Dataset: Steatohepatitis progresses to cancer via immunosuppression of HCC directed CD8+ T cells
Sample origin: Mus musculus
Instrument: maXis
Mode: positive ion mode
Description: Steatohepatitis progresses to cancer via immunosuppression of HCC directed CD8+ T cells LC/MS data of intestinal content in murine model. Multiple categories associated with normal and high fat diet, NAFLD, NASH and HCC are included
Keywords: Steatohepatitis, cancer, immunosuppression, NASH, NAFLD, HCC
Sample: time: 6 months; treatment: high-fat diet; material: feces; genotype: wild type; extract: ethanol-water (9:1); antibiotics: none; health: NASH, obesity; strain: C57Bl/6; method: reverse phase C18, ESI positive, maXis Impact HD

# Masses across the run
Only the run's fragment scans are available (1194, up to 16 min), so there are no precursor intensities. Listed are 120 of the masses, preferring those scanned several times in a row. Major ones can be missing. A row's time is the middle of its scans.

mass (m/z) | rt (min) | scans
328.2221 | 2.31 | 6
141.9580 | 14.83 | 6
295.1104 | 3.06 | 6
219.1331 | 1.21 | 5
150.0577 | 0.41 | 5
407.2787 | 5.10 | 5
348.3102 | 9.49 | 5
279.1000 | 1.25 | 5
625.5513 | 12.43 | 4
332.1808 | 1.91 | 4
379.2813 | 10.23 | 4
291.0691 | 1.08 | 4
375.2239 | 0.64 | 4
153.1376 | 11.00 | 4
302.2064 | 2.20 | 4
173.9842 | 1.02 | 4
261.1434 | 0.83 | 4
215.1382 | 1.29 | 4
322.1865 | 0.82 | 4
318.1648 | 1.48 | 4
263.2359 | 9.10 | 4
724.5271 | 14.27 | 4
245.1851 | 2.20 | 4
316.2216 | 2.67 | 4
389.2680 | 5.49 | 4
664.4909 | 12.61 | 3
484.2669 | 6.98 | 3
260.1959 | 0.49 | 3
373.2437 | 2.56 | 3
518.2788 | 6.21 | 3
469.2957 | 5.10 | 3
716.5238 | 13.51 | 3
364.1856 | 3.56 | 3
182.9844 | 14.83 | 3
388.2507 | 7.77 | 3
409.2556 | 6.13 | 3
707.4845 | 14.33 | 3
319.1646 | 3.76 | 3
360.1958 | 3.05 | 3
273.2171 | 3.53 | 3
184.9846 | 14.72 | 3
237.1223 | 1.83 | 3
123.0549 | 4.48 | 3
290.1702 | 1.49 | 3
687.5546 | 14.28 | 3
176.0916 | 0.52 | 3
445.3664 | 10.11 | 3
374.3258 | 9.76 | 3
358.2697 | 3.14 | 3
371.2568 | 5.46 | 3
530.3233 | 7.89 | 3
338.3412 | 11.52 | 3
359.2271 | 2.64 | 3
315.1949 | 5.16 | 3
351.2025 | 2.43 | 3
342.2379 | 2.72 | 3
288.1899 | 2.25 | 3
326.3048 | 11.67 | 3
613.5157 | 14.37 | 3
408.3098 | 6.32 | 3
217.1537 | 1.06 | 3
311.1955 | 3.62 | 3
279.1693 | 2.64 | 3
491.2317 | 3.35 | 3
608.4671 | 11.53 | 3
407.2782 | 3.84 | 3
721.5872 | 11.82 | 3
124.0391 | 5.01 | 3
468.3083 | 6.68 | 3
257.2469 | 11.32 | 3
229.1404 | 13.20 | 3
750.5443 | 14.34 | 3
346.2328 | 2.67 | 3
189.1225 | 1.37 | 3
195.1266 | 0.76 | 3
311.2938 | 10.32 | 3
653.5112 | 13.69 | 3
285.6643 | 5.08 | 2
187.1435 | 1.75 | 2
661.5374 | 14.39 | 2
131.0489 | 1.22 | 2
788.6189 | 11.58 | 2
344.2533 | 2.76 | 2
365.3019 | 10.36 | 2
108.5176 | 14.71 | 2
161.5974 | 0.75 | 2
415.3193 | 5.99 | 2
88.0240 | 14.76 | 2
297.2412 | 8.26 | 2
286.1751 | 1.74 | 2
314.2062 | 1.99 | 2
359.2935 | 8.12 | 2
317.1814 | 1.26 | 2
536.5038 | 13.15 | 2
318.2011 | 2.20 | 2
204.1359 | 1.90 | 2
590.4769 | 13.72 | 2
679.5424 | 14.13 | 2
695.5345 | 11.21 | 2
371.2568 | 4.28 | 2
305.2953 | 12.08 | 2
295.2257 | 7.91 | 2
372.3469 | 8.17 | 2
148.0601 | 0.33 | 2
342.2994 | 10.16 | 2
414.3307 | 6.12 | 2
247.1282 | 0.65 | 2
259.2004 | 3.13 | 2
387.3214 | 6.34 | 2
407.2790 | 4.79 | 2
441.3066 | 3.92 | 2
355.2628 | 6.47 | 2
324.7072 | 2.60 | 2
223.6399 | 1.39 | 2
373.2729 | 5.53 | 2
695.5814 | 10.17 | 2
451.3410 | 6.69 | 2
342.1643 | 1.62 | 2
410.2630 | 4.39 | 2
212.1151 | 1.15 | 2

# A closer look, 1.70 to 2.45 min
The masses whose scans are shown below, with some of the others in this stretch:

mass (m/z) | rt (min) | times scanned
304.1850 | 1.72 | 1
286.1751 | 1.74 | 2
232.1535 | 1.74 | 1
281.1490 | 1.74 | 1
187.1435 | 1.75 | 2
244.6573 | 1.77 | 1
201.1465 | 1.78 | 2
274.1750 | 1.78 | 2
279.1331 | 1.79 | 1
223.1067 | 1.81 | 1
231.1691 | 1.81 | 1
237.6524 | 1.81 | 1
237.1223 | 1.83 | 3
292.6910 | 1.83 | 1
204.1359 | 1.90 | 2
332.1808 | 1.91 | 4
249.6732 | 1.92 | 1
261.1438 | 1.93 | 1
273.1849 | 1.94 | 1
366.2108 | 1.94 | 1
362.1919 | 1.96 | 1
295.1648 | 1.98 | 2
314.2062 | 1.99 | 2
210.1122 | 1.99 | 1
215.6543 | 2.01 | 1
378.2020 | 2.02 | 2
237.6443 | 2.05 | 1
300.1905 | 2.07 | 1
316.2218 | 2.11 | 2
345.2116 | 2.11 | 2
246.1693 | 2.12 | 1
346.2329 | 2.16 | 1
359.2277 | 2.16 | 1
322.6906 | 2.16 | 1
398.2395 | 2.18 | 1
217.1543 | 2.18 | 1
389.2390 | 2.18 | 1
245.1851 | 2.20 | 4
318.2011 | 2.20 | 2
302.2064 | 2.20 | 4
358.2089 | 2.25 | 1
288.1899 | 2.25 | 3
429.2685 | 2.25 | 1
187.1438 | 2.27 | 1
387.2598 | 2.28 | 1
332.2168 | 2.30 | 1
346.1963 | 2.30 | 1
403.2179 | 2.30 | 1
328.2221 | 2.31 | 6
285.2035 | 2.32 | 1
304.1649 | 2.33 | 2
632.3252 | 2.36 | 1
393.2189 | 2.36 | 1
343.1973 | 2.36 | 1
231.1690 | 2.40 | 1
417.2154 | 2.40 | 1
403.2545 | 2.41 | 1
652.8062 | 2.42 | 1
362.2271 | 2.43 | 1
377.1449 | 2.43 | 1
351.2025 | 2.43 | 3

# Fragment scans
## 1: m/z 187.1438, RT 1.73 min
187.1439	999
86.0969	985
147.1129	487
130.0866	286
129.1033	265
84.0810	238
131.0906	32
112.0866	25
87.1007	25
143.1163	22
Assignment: Ion formula C9H19N2O2+; adduct and structure open. Confidence 0.97.
Annotated peaks:
  84.0810 C5H10N+
  86.0969 C5H12N+
  130.0866 C6H12NO2+ loss of C3H7N
  147.1129 C6H15N2O2+ loss of C3H4
  187.1439 C9H19N2O2+ (precursor)

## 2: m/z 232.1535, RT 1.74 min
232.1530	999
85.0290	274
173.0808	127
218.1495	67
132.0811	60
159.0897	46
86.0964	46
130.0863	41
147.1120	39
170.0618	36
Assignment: Lipid: CAR 4:0 (C11H21NO4, [M+H]+). Branching and the place of the chain on the backbone are not determined.
Annotated peaks:
  85.0290 C4H5O2+
  86.0964 C5H12N+
  130.0863 C6H12NO2+
  132.0811 C9H10N+
  173.0808 C8H13O4+ loss of C3H9N
  232.1530 C11H22NO4+ (precursor)

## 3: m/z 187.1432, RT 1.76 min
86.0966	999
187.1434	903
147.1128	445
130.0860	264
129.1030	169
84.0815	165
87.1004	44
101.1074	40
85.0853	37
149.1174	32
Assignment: Ion formula C9H19N2O2+; adduct and structure open. Confidence 0.97.
Annotated peaks:
  84.0815 C5H10N+
  86.0966 C5H12N+
  101.1074 C5H13N2+ loss of C4H6O2
  130.0860 C6H12NO2+ loss of C3H7N
  147.1128 C6H15N2O2+ loss of C3H4
  187.1434 C9H19N2O2+ (precursor)

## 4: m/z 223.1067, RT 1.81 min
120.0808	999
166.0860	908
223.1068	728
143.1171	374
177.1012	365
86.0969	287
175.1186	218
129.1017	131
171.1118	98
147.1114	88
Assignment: C11H14N2O3, [M+H]+: Glycyl-L-phenylalanine or an isomer (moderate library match). NCC(=O)NC(Cc1ccccc1)C(=O)O. Compound class: Organic acids and derivatives / Carboxylic acids and derivatives.
Annotated peaks:
  120.0808 C8H10N+
  166.0860 C9H12NO2+ loss of C2H3NO
  177.1012 C10H13N2O+ loss of CH2O2
  223.1068 C11H15N2O3+ (precursor)

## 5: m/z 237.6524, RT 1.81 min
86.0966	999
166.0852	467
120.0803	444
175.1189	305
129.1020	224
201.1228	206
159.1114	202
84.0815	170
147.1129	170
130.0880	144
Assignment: No confident formula. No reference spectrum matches.

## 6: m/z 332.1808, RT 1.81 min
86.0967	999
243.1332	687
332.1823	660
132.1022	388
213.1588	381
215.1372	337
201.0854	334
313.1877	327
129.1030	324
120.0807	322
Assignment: Likely formula C14H25N3O6 ([M+H]+, ion C14H26N3O6+). Confidence 0.94.
Annotated peaks:
  86.0967 C5H12N+
  120.0807 C8H10N+
  132.1022 C6H14NO2+
  201.0854 C8H13N2O4+
  213.1588 C11H21N2O2+
  243.1332 C11H19N2O4+ loss of C3H7NO2
  332.1823 C14H26N3O6+ (precursor)

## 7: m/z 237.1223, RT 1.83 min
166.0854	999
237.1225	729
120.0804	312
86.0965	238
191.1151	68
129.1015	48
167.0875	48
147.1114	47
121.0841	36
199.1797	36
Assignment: Likely formula C12H16N2O3 ([M+H]+, ion C12H17N2O3+). Confidence 0.97. Class: Carboxylic acids and derivatives.
Structure candidates for C12H16N2O3 [M+H]+, most likely first:
  Ala-phe, CC(N)C(=O)NC(Cc1ccccc1)C(=O)O (26%)
  beta-Ala-Phe, NCCC(=O)NC(Cc1ccccc1)C(=O)O (5%)
  2-[[2-(methylamino)acetyl]amino]-3-phenylpropanoic acid, CNCC(=O)NC(Cc1ccccc1)C(=O)O (in silico) (3%)
  other (66%)
Annotated peaks:
  86.0965 C5H12N+
  120.0804 C8H10N+
  129.1015 C6H13N2O+
  166.0854 C9H12NO2+ loss of C3H5NO
  237.1225 C12H17N2O3+ (precursor)

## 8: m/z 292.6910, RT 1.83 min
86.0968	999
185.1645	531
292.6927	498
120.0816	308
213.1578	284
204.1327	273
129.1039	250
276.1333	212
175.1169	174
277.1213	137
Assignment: By mass alone: 86.0968 C5H12N+. Often a marker: 86.0968 (leucine or isoleucine immonium); isomers are possible. No confident formula. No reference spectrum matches.

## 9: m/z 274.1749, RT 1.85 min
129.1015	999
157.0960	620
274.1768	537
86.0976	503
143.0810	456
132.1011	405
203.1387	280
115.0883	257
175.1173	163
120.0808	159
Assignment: Likely formula C12H23N3O4 ([M+H]+, ion C12H24N3O4+). Confidence 0.97.
Annotated peaks:
  120.0808 C8H10N+
  129.1015 C6H13N2O+
  132.1011 C6H14NO2+
  143.0810 C6H11N2O2+
  157.0960 C7H13N2O2+
  203.1387 C9H19N2O3+ loss of C3H5NO

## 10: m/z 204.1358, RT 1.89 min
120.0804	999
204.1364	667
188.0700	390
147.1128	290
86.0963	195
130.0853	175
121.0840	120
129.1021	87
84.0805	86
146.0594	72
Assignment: By mass alone: 129.1021 C6H13N2O+, 86.0963 C5H12N+, 84.0805 C5H10N+. Often a marker: 86.0963 (leucine or isoleucine immonium); isomers are possible. No confident formula. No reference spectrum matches.

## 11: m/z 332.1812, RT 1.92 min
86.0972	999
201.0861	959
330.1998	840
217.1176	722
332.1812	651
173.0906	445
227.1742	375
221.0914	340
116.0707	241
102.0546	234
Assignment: Likely formula C14H25N3O6 ([M+H]+, ion C14H26N3O6+). Confidence 0.96.
Structure candidates for C14H25N3O6 [M+H]+, most likely first:
  Glu-Ala-Leu, CC(C)CC(NC(=O)C(C)NC(=O)C(N)CCC(=O)O)C(=O)O (7%)
  Glu-Ala-Ile, CCC(C)C(NC(=O)C(C)NC(=O)C(N)CCC(=O)O)C(=O)O (4%)
  other (89%)
Annotated peaks:
  86.0972 C5H12N+
  102.0546 C4H8NO2+
  116.0707 C5H10NO2+
  201.0861 C8H13N2O4+
  217.1176 C9H17N2O4+
  221.0914 C11H13N2O3+
  227.1742 C12H23N2O2+
  332.1812 C14H26N3O6+ (precursor)

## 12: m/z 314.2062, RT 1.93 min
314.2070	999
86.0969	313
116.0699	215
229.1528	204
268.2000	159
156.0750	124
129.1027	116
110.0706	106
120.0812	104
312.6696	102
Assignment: Ion formula C15H28N3O4+; adduct and structure open. Confidence 0.99.
Annotated peaks:
  86.0969 C5H12N+
  110.0706 C5H8N3+
  116.0699 C5H10NO2+
  120.0812 C8H10N+
  129.1027 C6H13N2O+
  268.2000 C14H26N3O2+ loss of CH2O2
  314.2070 C15H28N3O4+ (precursor)

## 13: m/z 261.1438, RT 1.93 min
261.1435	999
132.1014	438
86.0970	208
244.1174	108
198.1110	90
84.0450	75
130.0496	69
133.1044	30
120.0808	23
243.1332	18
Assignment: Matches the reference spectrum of gamma-Glutamylleucine. Formula C11H20N2O5, ion [M+H]+, structure CC(C)CC(N=C(O)CCC(N)C(=O)O)C(=O)O. Regioisomers cannot be ruled out by MS2. Compound class: Carboxylic acids and derivatives.
Annotated peaks:
  84.0450 C4H6NO+
  86.0970 C5H12N+
  130.0496 C5H8NO3+
  132.1014 C6H14NO2+
  198.1110 C10H16NO3+ loss of CH5NO2
  243.1332 C11H19N2O4+ loss of H2O
  244.1174 C11H18NO5+ loss of NH3
  261.1435 C11H21N2O5+ (precursor)

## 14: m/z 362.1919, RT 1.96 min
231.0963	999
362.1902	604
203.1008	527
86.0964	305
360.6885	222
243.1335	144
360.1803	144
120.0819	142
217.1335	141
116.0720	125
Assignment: Likely formula C15H27N3O7 ([M+H]+, ion C15H28N3O7+). Confidence 0.96.
Annotated peaks:
  86.0964 C5H12N+
  217.1335 C13H17N2O+
  231.0963 C9H15N2O5+
  243.1335 C11H19N2O4+
  362.1902 C15H28N3O7+ (precursor)

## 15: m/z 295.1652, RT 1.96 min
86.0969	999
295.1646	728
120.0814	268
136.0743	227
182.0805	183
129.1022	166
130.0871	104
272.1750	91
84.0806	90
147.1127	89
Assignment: Likely formula C15H22N2O4 ([M+H]+, ion C15H23N2O4+). Confidence 0.94. Class: Carboxylic acids and derivatives.
Structure candidates for C15H22N2O4 [M+H]+, most likely first:
  H-Leu-Tyr-OH, CC(C)CC(N)C(=O)NC(Cc1ccc(O)cc1)C(=O)O (14%)
  Ile-Tyr, CCC(C)C(N)C(=O)NC(Cc1ccc(O)cc1)C(=O)O (9%)
  other (77%)
Annotated peaks:
  84.0806 C5H10N+
  86.0969 C5H12N+
  120.0814 C8H10N+
  129.1022 C6H13N2O+
  147.1127 C6H15N2O2+
  182.0805 C9H12NO3+
  295.1646 C15H23N2O4+ (precursor)

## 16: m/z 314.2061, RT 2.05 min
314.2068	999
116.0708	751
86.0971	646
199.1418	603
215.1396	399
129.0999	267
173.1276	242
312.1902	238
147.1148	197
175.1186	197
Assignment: Likely formula C15H27N3O4 ([M+H]+, ion C15H28N3O4+). Confidence 0.92.
Annotated peaks:
  86.0971 C5H12N+
  116.0708 C5H10NO2+
  173.1276 C8H17N2O2+
  215.1396 C10H19N2O3+ loss of C5H9NO
  314.2068 C15H28N3O4+ (precursor)

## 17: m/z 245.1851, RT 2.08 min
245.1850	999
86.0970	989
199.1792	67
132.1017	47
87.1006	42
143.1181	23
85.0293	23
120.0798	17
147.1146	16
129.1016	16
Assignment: Level 2: Leucylleucine | C12H24N2O3 | [M+H]+ | CC(C)CC(N)C(=O)NC(CC(C)C)C(=O)O The isomer H-Leu-Ile-OH (CCC(C)C(NC(=O)C(N)CC(C)C)C(=O)O) fits about as well.
Annotated peaks:
  86.0970 C5H12N+
  120.0798 C8H10N+
  132.1017 C6H14NO2+
  199.1792 C11H23N2O+ loss of CH2O2
  245.1850 C12H25N2O3+ (precursor)

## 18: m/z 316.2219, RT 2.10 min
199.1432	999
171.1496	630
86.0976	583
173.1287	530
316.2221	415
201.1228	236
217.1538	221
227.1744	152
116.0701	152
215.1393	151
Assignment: Likely formula C15H29N3O4 ([M+H]+, ion C15H30N3O4+). Confidence 0.96.
Annotated peaks:
  116.0701 C5H10NO2+
  171.1496 C9H19N2O+
  173.1287 C8H17N2O2+
  199.1432 C10H19N2O2+
  201.1228 C9H17N2O3+
  215.1393 C10H19N2O3+
  217.1538 C10H21N2O3+ loss of C5H9NO
  227.1744 C12H23N2O2+ loss of C3H7NO2
  316.2221 C15H30N3O4+ (precursor)

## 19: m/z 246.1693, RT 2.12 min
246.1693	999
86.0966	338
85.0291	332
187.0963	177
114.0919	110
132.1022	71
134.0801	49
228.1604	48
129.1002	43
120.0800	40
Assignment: Ion formula C12H24NO4+; adduct and structure open. Confidence 0.99.
Annotated peaks:
  85.0291 C4H5O2+
  86.0966 C5H12N+
  114.0919 C6H12NO+
  120.0800 C8H10N+
  132.1022 C6H14NO2+
  134.0801 C5H12NO3+
  187.0963 C9H15O4+ loss of C3H9N
  246.1693 C12H24NO4+ (precursor)

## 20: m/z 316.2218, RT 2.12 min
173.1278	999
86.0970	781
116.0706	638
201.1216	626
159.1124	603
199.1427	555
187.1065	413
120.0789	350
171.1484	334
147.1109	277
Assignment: Likely formula C15H29N3O4 ([M+H]+, ion C15H30N3O4+). Confidence 0.92.
Annotated peaks:
  86.0970 C5H12N+
  116.0706 C5H10NO2+
  159.1124 C7H15N2O2+
  171.1484 C9H19N2O+
  173.1278 C8H17N2O2+
  187.1065 C8H15N2O3+
  199.1427 C10H19N2O2+

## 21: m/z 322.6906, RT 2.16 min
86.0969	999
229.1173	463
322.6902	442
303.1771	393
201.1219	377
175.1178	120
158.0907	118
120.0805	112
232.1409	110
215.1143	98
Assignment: By mass alone: 120.0805 C8H10N+, 86.0969 C5H12N+. Often a marker: 86.0969 (leucine or isoleucine immonium); isomers are possible. No confident formula. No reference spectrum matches.

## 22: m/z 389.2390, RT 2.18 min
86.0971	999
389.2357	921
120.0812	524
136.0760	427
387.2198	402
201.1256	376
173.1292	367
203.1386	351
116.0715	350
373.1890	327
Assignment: By mass alone: 136.0760 C8H10NO+, 120.0812 C8H10N+, 86.0971 C5H12N+. Often a marker: 136.0760 (tyrosine immonium), 120.0812 (phenylalanine immonium), 86.0971 (leucine or isoleucine immonium); isomers are possible. No confident formula. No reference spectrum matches.

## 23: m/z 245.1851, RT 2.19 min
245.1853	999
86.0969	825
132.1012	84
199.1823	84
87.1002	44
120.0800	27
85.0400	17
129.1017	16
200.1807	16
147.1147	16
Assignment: Ion formula C12H25N2O3+; adduct and structure open. Possibly formed in the source. Confidence 1.00.
Annotated peaks:
  86.0969 C5H12N+
  132.1012 C6H14NO2+
  245.1853 C12H25N2O3+ (precursor)

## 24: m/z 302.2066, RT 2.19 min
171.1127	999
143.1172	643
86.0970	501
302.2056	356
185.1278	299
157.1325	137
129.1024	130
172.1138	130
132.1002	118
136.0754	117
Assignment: Likely formula C14H27N3O4 ([M+H]+, ion C14H28N3O4+). Confidence 0.90.
Structure candidates for C14H27N3O4 [M+H]+, most likely first:
  Ala-Leu-Val, CC(C)CC(NC(=O)C(C)N)C(=O)NC(C(=O)O)C(C)C (16%)
  Ala-Ile-Val, CCC(C)C(NC(=O)C(C)N)C(=O)NC(C(=O)O)C(C)C (9%)
  Ala-Val-Leu, CC(C)CC(NC(=O)C(NC(=O)C(C)N)C(C)C)C(=O)O (3%)
  other (72%)
Annotated peaks:
  86.0970 C5H12N+
  129.1024 C6H13N2O+
  136.0754 C8H10NO+
  143.1172 C7H15N2O+
  157.1325 C8H17N2O+
  171.1127 C8H15N2O2+
  185.1278 C9H17N2O2+
  302.2056 C14H28N3O4+ (precursor)

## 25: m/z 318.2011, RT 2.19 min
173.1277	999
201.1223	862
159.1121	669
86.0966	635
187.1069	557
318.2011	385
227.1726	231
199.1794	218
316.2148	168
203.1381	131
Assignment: Likely formula C14H27N3O5 ([M+H]+, ion C14H28N3O5+). Confidence 0.99. Class: Carboxylic acids and derivatives.
Annotated peaks:
  86.0966 C5H12N+
  159.1121 C7H15N2O2+
  173.1277 C8H17N2O2+
  187.1069 C8H15N2O3+
  199.1794 C11H23N2O+
  201.1223 C9H17N2O3+
  203.1381 C9H19N2O3+
  318.2011 C14H28N3O5+ (precursor)

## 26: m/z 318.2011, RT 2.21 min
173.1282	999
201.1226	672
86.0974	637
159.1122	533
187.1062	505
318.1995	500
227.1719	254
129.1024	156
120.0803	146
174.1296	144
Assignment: Likely formula C14H27N3O5 ([M+H]+, ion C14H28N3O5+). Confidence 0.98.
Annotated peaks:
  120.0803 C8H10N+
  129.1024 C6H13N2O+
  159.1122 C7H15N2O2+
  173.1282 C8H17N2O2+
  187.1062 C8H15N2O3+
  201.1226 C9H17N2O3+
  318.1995 C14H28N3O5+ (precursor)

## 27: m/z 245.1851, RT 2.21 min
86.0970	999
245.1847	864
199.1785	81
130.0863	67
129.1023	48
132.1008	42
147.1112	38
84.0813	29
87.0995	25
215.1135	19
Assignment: Ion formula C12H25N2O3+; adduct and structure open. Confidence 1.00. Class: Carboxylic acids and derivatives. Possibly formed in the source.
Annotated peaks:
  86.0970 C5H12N+
  129.1023 C6H13N2O+
  130.0863 C6H12NO2+
  132.1008 C6H14NO2+
  245.1847 C12H25N2O3+ (precursor)

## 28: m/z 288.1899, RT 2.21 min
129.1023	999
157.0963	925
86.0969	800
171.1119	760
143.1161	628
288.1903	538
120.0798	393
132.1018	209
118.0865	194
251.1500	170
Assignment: Likely formula C13H25N3O4 ([M+H]+, ion C13H26N3O4+). Confidence 0.97.
Structure candidates for C13H25N3O4 [M+H]+, most likely first:
  Gly-Val-Leu, CC(C)CC(NC(=O)C(NC(=O)CN)C(C)C)C(=O)O (16%)
  Gly-Leu-Val, CC(C)CC(NC(=O)CN)C(=O)NC(C(=O)O)C(C)C (11%)
  Gly-Val-Ile, CCC(C)C(NC(=O)C(NC(=O)CN)C(C)C)C(=O)O (9%)
  Gly-Ile-Val, CCC(C)C(NC(=O)CN)C(=O)NC(C(=O)O)C(C)C (7%)
  other (57%)
Annotated peaks:
  86.0969 C5H12N+
  118.0865 C5H12NO2+
  120.0798 C8H10N+
  129.1023 C6H13N2O+
  132.1018 C6H14NO2+
  157.0963 C7H13N2O2+
  171.1119 C8H15N2O2+
  288.1903 C13H26N3O4+ (precursor)

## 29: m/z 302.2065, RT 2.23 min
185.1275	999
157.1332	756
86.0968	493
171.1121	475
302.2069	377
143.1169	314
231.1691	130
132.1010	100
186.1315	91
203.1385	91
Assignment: Likely formula C14H27N3O4 ([M+H]+, ion C14H28N3O4+). Confidence 1.00.
Structure candidates for C14H27N3O4 [M+H]+, most likely first:
  Ala-Leu-Val, CC(C)CC(NC(=O)C(C)N)C(=O)NC(C(=O)O)C(C)C (18%)
  Ala-Ile-Val, CCC(C)C(NC(=O)C(C)N)C(=O)NC(C(=O)O)C(C)C (9%)
  Ala-Val-Leu, CC(C)CC(NC(=O)C(NC(=O)C(C)N)C(C)C)C(=O)O (3%)
  other (70%)
Annotated peaks:
  86.0968 C5H12N+
  132.1010 C6H14NO2+
  143.1169 C7H15N2O+
  157.1332 C8H17N2O+
  171.1121 C8H15N2O2+
  185.1275 C9H17N2O2+
  203.1385 C9H19N2O3+ loss of C5H9NO
  231.1691 C11H23N2O3+ loss of C3H5NO
  302.2069 C14H28N3O4+ (precursor)

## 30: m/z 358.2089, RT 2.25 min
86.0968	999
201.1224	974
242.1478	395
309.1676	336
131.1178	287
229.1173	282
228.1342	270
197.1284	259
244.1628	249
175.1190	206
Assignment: By mass alone: 131.1178 C6H15N2O+, 86.0968 C5H12N+. Often a marker: 86.0968 (leucine or isoleucine immonium); isomers are possible. No confident formula. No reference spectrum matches.

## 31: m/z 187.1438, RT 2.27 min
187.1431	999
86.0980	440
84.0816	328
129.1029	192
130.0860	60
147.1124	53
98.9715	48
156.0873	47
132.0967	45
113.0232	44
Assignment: Ion formula C9H19N2O2+; adduct and structure open. This scan alone may not settle the call.

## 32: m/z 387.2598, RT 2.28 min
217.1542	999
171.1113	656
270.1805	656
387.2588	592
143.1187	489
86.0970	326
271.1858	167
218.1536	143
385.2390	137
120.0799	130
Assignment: Likely formula C18H34N4O5 ([M+H]+, ion C18H35N4O5+). Confidence 0.97. Class: Polypeptides.
Annotated peaks:
  86.0970 C5H12N+
  120.0799 C8H10N+
  217.1542 C10H21N2O3+
  270.1805 C13H24N3O3+
  387.2588 C18H35N4O5+ (precursor)

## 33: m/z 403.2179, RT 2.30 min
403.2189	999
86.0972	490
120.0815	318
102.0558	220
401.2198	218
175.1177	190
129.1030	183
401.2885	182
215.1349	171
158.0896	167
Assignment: No confident formula. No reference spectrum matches.

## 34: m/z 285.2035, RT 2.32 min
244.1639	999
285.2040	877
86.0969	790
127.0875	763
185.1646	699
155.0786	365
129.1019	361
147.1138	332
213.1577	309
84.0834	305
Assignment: By mass alone: 86.0969 C5H12N+. Often a marker: 86.0969 (leucine or isoleucine immonium); isomers are possible. No confident formula. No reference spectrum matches.

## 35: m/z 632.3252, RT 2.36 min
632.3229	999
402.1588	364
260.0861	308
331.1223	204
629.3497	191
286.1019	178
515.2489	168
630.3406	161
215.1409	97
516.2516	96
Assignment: No confident formula. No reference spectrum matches.

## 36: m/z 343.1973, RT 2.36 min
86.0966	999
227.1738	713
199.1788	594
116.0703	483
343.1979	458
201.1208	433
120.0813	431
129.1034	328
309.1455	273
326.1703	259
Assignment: Likely formula C15H26N4O5 ([M+H]+, ion C15H27N4O5+). This scan alone may not settle the call. Confidence 0.89.
Annotated peaks:
  86.0966 C5H12N+
  116.0703 C5H10NO2+
  120.0813 C8H10N+
  227.1738 C12H23N2O2+
  326.1703 C15H24N3O5+ loss of NH3
  343.1979 C15H27N4O5+ (precursor)

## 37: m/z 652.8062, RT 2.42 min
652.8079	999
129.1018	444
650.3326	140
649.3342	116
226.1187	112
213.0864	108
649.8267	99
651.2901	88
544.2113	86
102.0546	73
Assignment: By mass alone: 102.0546 C4H8NO2+. No confident formula. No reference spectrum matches.

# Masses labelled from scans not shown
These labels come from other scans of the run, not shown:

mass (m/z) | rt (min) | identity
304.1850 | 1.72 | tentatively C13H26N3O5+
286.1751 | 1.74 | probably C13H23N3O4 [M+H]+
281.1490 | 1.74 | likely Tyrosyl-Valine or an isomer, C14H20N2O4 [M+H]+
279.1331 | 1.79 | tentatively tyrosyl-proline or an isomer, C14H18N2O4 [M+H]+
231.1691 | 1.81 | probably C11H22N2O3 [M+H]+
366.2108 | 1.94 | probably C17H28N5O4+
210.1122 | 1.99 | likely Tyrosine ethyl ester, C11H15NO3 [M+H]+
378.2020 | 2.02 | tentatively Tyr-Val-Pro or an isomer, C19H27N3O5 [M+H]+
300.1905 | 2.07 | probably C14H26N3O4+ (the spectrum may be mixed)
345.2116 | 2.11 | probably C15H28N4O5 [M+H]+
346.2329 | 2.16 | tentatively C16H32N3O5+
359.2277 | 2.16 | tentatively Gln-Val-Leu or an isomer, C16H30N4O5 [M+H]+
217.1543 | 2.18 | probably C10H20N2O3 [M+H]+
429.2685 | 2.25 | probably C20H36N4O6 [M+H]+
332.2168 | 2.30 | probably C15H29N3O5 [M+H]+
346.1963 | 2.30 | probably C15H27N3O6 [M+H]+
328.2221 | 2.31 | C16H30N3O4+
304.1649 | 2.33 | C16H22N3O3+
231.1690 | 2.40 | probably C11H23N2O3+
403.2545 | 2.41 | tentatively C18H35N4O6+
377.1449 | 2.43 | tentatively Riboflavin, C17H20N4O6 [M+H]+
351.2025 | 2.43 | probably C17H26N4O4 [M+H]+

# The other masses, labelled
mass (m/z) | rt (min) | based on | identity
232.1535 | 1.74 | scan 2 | CAR 4:0, C11H21NO4 [M+H]+
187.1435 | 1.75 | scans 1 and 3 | C9H19N2O2+
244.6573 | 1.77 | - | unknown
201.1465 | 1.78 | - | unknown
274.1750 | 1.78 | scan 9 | probably C12H23N3O4 [M+H]+
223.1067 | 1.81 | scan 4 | tentatively Glycyl-L-phenylalanine or an isomer, C11H14N2O3 [M+H]+
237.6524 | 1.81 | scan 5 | unknown
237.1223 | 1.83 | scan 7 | probably C12H16N2O3 [M+H]+
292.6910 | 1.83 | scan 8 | unknown
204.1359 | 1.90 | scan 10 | unknown
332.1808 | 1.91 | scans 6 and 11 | probably C14H25N3O6 [M+H]+
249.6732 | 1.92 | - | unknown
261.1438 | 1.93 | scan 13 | putatively gamma-Glutamylleucine or an isomer, C11H20N2O5 [M+H]+
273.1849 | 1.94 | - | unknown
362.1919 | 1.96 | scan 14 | probably C15H27N3O7 [M+H]+
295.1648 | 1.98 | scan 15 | probably C15H22N2O4 [M+H]+
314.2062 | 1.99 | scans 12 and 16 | probably C15H27N3O4 [M+H]+
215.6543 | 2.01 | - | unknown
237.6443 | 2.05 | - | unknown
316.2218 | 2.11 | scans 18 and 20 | probably C15H29N3O4 [M+H]+
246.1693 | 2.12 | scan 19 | C12H24NO4+
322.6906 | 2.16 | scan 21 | unknown
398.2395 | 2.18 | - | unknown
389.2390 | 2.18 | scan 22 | unknown
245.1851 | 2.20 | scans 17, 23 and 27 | putatively Leucylleucine or an isomer, C12H24N2O3 [M+H]+
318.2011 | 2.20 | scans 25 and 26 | probably C14H27N3O5 [M+H]+
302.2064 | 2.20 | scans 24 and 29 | probably C14H27N3O4 [M+H]+
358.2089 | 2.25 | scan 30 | unknown
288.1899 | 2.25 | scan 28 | probably C13H25N3O4 [M+H]+
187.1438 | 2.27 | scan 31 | probably C9H19N2O2+
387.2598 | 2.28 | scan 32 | probably C18H34N4O5 [M+H]+
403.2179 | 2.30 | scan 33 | unknown
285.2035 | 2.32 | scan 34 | unknown
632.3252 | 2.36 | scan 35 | unknown
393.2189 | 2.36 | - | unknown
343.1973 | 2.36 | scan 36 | probably C15H26N4O5 [M+H]+
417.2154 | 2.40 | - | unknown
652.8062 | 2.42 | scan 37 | unknown
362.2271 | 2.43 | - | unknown